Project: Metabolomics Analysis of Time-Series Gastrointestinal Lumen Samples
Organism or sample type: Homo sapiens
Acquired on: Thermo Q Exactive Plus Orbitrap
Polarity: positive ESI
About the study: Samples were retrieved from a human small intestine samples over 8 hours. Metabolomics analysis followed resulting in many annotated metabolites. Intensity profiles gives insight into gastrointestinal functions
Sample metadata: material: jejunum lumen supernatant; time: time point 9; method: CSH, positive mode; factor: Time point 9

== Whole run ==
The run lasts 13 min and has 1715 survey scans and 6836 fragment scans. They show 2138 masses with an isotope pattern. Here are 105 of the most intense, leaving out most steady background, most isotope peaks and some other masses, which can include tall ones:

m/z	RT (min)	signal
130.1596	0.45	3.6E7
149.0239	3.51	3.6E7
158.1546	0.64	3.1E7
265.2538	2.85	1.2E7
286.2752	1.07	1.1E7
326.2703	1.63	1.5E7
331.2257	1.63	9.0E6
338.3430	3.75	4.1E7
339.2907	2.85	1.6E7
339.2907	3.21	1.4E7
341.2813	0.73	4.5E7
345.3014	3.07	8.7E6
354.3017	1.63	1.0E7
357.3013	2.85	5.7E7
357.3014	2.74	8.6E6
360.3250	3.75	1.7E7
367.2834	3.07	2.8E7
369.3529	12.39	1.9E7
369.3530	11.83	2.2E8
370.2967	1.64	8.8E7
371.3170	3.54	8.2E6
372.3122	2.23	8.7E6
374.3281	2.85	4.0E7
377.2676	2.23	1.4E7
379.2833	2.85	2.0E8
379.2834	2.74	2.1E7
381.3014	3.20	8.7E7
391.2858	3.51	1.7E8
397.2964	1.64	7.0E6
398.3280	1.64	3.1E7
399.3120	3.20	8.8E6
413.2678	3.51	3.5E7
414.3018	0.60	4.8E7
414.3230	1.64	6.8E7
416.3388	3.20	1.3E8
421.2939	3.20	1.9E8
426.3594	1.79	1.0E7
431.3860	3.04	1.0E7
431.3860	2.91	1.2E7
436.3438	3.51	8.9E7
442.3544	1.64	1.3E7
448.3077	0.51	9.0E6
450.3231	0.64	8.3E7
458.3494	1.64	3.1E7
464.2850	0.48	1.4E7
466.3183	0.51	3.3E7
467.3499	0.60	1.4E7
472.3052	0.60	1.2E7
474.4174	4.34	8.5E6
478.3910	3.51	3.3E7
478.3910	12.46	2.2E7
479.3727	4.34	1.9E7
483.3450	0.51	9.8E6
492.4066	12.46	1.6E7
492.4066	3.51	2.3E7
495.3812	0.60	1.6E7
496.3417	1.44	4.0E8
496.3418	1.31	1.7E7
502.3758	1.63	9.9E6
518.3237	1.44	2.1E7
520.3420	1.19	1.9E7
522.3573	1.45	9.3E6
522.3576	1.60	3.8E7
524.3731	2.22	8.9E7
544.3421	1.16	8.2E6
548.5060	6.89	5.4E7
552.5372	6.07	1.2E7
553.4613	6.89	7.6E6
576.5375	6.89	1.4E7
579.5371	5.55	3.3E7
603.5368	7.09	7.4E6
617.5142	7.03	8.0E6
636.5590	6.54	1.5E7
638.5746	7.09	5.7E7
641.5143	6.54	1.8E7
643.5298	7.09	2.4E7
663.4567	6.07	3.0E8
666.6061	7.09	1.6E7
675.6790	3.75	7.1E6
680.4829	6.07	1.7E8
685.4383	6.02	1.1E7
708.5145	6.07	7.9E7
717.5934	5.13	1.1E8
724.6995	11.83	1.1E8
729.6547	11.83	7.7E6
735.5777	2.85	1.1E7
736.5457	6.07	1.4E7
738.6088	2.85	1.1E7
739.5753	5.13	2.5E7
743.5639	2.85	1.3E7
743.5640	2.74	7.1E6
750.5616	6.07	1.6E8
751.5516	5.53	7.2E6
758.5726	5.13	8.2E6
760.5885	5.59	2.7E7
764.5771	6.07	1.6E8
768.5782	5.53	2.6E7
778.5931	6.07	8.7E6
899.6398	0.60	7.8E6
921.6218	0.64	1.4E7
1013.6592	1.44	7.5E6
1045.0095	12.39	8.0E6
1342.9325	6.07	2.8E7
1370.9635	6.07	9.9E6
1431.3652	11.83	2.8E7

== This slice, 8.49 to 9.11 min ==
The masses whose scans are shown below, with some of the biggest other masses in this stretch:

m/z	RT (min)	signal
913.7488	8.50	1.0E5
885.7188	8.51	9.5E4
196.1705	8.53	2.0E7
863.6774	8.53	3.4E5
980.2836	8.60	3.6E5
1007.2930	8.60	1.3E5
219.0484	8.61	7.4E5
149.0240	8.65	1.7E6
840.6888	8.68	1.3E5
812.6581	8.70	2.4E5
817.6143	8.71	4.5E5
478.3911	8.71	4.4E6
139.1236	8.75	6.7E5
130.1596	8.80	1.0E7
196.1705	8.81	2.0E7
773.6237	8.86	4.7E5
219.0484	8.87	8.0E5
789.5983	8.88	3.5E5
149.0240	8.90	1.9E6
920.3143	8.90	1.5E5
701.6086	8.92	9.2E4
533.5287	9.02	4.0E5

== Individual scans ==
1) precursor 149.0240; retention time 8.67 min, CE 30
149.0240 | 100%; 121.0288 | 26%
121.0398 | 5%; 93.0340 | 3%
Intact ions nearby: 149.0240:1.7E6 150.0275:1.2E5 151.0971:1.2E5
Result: Composition C8H5O3+; not identified further. Possibly formed in the source. Estimated probability 1.00.
Fragment ions: 149.0240 C8H5O3+ (precursor); 121.0288 C7H5O2+ loss of CO; 93.0340 C6H5O+ loss of C2O2

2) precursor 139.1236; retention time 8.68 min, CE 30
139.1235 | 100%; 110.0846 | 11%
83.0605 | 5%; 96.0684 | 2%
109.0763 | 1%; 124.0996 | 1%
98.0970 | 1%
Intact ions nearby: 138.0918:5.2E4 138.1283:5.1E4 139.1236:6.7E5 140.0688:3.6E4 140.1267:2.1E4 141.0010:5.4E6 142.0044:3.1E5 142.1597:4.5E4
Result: Composition C8H15N2+; not identified further. Estimated probability 1.00.
Candidates, with the chance of each: 0.20 C4mim, CCCCn1cc[n+](C)c1 as [M]+; 0.09 5-butan-2-yl-2-methyl-1H-imidazole, CCC(C)c1cnc(C)[nH]1 as [M+H]+; 0.05 5-butan-2-yl-1-methylimidazole, CCC(C)c1cncn1C as [M+H]+; 0.66 not listed
Fragment ions: 139.1235 C8H15N2+ (precursor); 109.0763 C6H9N2+ loss of C2H6; 98.0970 C6H12N+ loss of C2H3N; 83.0605 C4H7N2+ loss of C4H8

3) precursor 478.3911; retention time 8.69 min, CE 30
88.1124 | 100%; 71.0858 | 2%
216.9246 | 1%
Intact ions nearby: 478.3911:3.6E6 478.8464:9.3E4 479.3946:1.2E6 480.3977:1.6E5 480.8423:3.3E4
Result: Composition C29H52NO4+; not identified further. Estimated probability 0.92. Class: Steroids and steroid derivatives.
Fragment ions: 88.1124 C5H14N+

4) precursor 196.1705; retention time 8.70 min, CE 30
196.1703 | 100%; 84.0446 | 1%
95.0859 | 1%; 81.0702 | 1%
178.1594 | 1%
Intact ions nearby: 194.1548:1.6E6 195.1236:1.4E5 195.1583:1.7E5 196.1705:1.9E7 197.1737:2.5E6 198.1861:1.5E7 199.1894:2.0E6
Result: Composition C12H22NO+; not identified further. Estimated probability 0.99.
Fragment ions: 196.1703 C12H22NO+ (precursor); 178.1594 C12H20N+ loss of H2O; 95.0859 C7H11+ loss of C5H11NO; 84.0446 C4H6NO+ loss of C8H16; 81.0702 C6H9+ loss of C6H13NO

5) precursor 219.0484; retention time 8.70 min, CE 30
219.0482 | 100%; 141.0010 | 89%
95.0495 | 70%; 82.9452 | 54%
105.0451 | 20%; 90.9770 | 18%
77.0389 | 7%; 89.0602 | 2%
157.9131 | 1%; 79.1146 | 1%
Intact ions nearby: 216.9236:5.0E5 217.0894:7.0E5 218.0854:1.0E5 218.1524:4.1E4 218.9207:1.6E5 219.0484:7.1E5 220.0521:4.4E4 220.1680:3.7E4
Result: Diphenylsulfone, O=S(=O)(c1ccccc1)c1ccccc1; C12H10O2S, [M+H]+. No standard was run. Estimated probability 0.91. Class: Benzene and substituted derivatives.
Candidates for C12H10O2S [M+H]+, with the chance of each: 0.91 Diphenylsulfone, O=S(=O)(c1ccccc1)c1ccccc1; 0.09 not listed
Fragment ions: 219.0482 C12H11O2S+ (precursor); 141.0010 C6H5O2S+ loss of C6H6; 95.0495 C6H7O+ loss of C6H4OS; 77.0389 C6H5+ phenyl

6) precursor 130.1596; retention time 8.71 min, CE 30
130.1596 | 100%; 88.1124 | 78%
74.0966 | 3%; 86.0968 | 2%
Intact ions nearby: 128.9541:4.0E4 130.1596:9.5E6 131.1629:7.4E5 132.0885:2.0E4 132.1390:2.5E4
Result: Composition C8H20N+; not identified further. Estimated probability 1.00. Class: Organonitrogen compounds.
Fragment ions: 130.1596 C8H20N+ (precursor); 88.1124 C5H14N+ loss of C3H6; 74.0966 C4H12N+ loss of C4H8

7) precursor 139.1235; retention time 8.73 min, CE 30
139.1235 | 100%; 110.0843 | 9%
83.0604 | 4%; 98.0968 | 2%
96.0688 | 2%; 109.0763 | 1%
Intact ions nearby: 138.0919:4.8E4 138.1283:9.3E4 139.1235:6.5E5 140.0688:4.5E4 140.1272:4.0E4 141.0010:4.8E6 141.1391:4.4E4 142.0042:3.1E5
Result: Composition C8H15N2+; not identified further. Estimated probability 1.00.
Candidates, with the chance of each: 0.20 C4mim, CCCCn1cc[n+](C)c1 as [M]+; 0.09 5-butan-2-yl-2-methyl-1H-imidazole, CCC(C)c1cnc(C)[nH]1 as [M+H]+; 0.05 5-butan-2-yl-1-methylimidazole, CCC(C)c1cncn1C as [M+H]+; 0.66 not listed
Fragment ions: 139.1235 C8H15N2+ (precursor); 109.0763 C6H9N2+ loss of C2H6; 98.0968 C6H12N+ loss of C2H3N; 83.0604 C4H7N2+ loss of C4H8

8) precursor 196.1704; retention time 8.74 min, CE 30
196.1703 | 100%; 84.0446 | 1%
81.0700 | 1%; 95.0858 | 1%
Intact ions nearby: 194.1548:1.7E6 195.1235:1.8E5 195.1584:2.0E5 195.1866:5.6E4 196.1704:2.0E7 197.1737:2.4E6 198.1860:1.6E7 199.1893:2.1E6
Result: Composition C12H22NO+; not identified further. Estimated probability 1.00.
Fragment ions: 196.1703 C12H22NO+ (precursor); 95.0858 C7H11+ loss of C5H11NO; 84.0446 C4H6NO+ loss of C8H16; 81.0700 C6H9+ loss of C6H13NO

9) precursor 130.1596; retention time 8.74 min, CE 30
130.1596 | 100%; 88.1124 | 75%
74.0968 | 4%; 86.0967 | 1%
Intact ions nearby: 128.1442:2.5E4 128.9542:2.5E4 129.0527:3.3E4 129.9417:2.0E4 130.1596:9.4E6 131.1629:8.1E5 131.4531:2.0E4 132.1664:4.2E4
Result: Composition C8H20N+; not identified further. Estimated probability 1.00. Class: Organonitrogen compounds.
Fragment ions: 130.1596 C8H20N+ (precursor); 88.1124 C5H14N+ loss of C3H6; 74.0968 C4H12N+ loss of C4H8

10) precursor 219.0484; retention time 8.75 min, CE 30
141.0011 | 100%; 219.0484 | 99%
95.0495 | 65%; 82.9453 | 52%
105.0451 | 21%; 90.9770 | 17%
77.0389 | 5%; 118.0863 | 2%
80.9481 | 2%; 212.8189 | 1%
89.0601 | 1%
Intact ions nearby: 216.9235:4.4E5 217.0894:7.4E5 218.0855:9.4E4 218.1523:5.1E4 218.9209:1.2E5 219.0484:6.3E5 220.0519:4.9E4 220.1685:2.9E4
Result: Diphenylsulfone, O=S(=O)(c1ccccc1)c1ccccc1; C12H10O2S, [M+H]+. No standard was run. Estimated probability 0.91. Class: Benzene and substituted derivatives.
Candidates for C12H10O2S [M+H]+, with the chance of each: 0.91 Diphenylsulfone, O=S(=O)(c1ccccc1)c1ccccc1; 0.09 not listed
Fragment ions: 219.0484 C12H11O2S+ (precursor); 141.0011 C6H5O2S+ loss of C6H6; 95.0495 C6H7O+ loss of C6H4OS; 77.0389 C6H5+ phenyl

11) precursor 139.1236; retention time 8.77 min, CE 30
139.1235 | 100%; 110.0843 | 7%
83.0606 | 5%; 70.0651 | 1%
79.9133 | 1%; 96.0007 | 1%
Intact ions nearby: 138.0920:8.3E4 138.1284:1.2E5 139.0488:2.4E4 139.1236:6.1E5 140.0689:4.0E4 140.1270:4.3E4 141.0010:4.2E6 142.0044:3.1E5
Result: Composition C8H15N2+; not identified further. Estimated probability 1.00.
Fragment ions: 139.1235 C8H15N2+ (precursor); 83.0606 C4H7N2+ loss of C4H8; 70.0651 C4H8N+ loss of C4H7N

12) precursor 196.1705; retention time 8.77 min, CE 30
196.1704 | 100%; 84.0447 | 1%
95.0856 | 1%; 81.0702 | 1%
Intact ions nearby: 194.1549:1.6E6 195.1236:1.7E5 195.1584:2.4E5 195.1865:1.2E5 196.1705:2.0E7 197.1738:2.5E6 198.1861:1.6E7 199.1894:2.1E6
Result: Composition C12H22NO+; not identified further. Estimated probability 1.00.
Fragment ions: 196.1704 C12H22NO+ (precursor); 95.0856 C7H11+ loss of C5H11NO; 84.0447 C4H6NO+ loss of C8H16; 81.0702 C6H9+ loss of C6H13NO

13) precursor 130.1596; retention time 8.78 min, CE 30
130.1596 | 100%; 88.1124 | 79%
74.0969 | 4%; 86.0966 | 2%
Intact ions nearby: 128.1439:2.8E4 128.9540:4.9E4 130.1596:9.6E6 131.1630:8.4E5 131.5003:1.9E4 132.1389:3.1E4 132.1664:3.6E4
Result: Composition C8H20N+; not identified further. Estimated probability 1.00. Class: Organonitrogen compounds.
Fragment ions: 130.1596 C8H20N+ (precursor); 88.1124 C5H14N+ loss of C3H6; 74.0969 C4H12N+ loss of C4H8

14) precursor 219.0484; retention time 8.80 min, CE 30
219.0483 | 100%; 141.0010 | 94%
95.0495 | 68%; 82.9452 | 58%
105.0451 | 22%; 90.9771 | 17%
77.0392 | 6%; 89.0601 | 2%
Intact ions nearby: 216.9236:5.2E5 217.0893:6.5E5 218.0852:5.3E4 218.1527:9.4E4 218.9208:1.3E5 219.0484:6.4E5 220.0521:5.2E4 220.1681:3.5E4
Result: Diphenylsulfone, O=S(=O)(c1ccccc1)c1ccccc1; C12H10O2S, [M+H]+. No standard was run. Estimated probability 0.91. Class: Benzene and substituted derivatives.
Candidates for C12H10O2S [M+H]+, with the chance of each: 0.91 Diphenylsulfone, O=S(=O)(c1ccccc1)c1ccccc1; 0.09 not listed
Fragment ions: 219.0483 C12H11O2S+ (precursor); 141.0010 C6H5O2S+ loss of C6H6; 95.0495 C6H7O+ loss of C6H4OS; 77.0392 C6H5+ phenyl

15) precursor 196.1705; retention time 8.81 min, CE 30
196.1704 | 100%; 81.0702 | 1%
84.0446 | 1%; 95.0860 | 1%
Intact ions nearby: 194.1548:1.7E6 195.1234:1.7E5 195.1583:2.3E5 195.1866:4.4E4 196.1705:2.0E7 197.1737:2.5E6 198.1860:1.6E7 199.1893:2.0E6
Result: Composition C12H22NO+; not identified further. Estimated probability 1.00.
Fragment ions: 196.1704 C12H22NO+ (precursor); 95.0860 C7H11+ loss of C5H11NO; 84.0446 C4H6NO+ loss of C8H16; 81.0702 C6H9+ loss of C6H13NO

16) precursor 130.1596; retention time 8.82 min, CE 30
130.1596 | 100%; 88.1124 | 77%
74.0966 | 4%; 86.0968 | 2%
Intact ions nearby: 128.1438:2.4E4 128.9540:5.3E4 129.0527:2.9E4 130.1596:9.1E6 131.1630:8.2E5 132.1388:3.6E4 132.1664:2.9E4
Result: Composition C8H20N+; not identified further. Estimated probability 1.00. Class: Organonitrogen compounds.
Fragment ions: 130.1596 C8H20N+ (precursor); 88.1124 C5H14N+ loss of C3H6; 74.0966 C4H12N+ loss of C4H8

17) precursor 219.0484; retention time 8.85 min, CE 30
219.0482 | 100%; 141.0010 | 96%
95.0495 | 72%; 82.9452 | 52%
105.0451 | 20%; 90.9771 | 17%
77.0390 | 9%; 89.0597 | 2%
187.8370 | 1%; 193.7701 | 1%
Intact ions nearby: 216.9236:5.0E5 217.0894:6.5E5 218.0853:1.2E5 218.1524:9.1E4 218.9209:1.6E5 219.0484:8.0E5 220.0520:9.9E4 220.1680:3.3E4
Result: Diphenylsulfone, O=S(=O)(c1ccccc1)c1ccccc1; C12H10O2S, [M+H]+. No standard was run. Estimated probability 0.91. Class: Benzene and substituted derivatives.
Candidates for C12H10O2S [M+H]+, with the chance of each: 0.91 Diphenylsulfone, O=S(=O)(c1ccccc1)c1ccccc1; 0.09 not listed
Fragment ions: 219.0482 C12H11O2S+ (precursor); 141.0010 C6H5O2S+ loss of C6H6; 95.0495 C6H7O+ loss of C6H4OS; 77.0390 C6H5+ phenyl

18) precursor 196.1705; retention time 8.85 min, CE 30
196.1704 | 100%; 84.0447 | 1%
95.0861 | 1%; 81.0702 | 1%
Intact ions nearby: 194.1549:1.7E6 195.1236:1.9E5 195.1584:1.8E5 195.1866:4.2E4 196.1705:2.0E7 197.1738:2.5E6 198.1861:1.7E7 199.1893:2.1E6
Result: Composition C12H22NO+; not identified further. Estimated probability 1.00.
Fragment ions: 196.1704 C12H22NO+ (precursor); 95.0861 C7H11+ loss of C5H11NO; 84.0447 C4H6NO+ loss of C8H16; 81.0702 C6H9+ loss of C6H13NO

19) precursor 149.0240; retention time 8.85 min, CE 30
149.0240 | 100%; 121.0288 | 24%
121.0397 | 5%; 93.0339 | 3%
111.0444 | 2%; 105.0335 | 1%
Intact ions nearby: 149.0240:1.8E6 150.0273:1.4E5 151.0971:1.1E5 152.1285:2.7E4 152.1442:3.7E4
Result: Composition C8H5O3+; not identified further. Possibly formed in the source. Estimated probability 1.00.
Fragment ions: 149.0240 C8H5O3+ (precursor); 121.0288 C7H5O2+ loss of CO; 105.0335 C7H5O+ loss of CO2; 93.0339 C6H5O+ loss of C2O2

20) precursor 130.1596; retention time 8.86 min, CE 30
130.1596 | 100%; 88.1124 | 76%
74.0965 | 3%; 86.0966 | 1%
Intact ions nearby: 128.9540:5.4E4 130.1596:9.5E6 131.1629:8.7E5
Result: Composition C8H20N+; not identified further. Estimated probability 1.00. Class: Organonitrogen compounds.
Fragment ions: 130.1596 C8H20N+ (precursor); 88.1124 C5H14N+ loss of C3H6

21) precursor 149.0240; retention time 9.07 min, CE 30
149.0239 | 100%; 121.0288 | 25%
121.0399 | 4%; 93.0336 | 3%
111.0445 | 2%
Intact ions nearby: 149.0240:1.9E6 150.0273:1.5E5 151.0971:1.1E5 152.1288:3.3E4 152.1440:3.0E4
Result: Composition C8H5O3+; not identified further. Possibly formed in the source. Estimated probability 1.00.
Fragment ions: 149.0239 C8H5O3+ (precursor); 121.0288 C7H5O2+ loss of CO; 93.0336 C6H5O+ loss of C2O2

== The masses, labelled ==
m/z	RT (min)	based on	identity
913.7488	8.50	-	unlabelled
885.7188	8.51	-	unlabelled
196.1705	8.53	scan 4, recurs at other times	C12H22NO+ (perhaps background, or a peak's tail)
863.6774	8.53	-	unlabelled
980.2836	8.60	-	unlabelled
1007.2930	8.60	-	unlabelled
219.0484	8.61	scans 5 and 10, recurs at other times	Diphenylsulfone, C12H10O2S [M+H]+, usually a lab contaminant (perhaps background, or a peak's tail)
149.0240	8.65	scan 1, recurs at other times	C8H5O3+ (perhaps background, or a peak's tail)
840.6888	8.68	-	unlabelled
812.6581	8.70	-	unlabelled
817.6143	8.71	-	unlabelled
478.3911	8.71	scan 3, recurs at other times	C29H52NO4+ (perhaps background, or a peak's tail)
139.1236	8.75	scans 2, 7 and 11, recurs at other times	C8H15N2+ (perhaps background, or a peak's tail)
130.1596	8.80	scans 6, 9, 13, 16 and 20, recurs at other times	C8H20N+ (perhaps background, or a peak's tail)
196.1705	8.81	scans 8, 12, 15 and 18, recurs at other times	C12H22NO+ (perhaps background, or a peak's tail)
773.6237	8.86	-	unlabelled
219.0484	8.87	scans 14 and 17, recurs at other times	Diphenylsulfone, C12H10O2S [M+H]+, usually a lab contaminant (perhaps background, or a peak's tail)
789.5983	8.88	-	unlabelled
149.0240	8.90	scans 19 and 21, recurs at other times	C8H5O3+ (perhaps background, or a peak's tail)
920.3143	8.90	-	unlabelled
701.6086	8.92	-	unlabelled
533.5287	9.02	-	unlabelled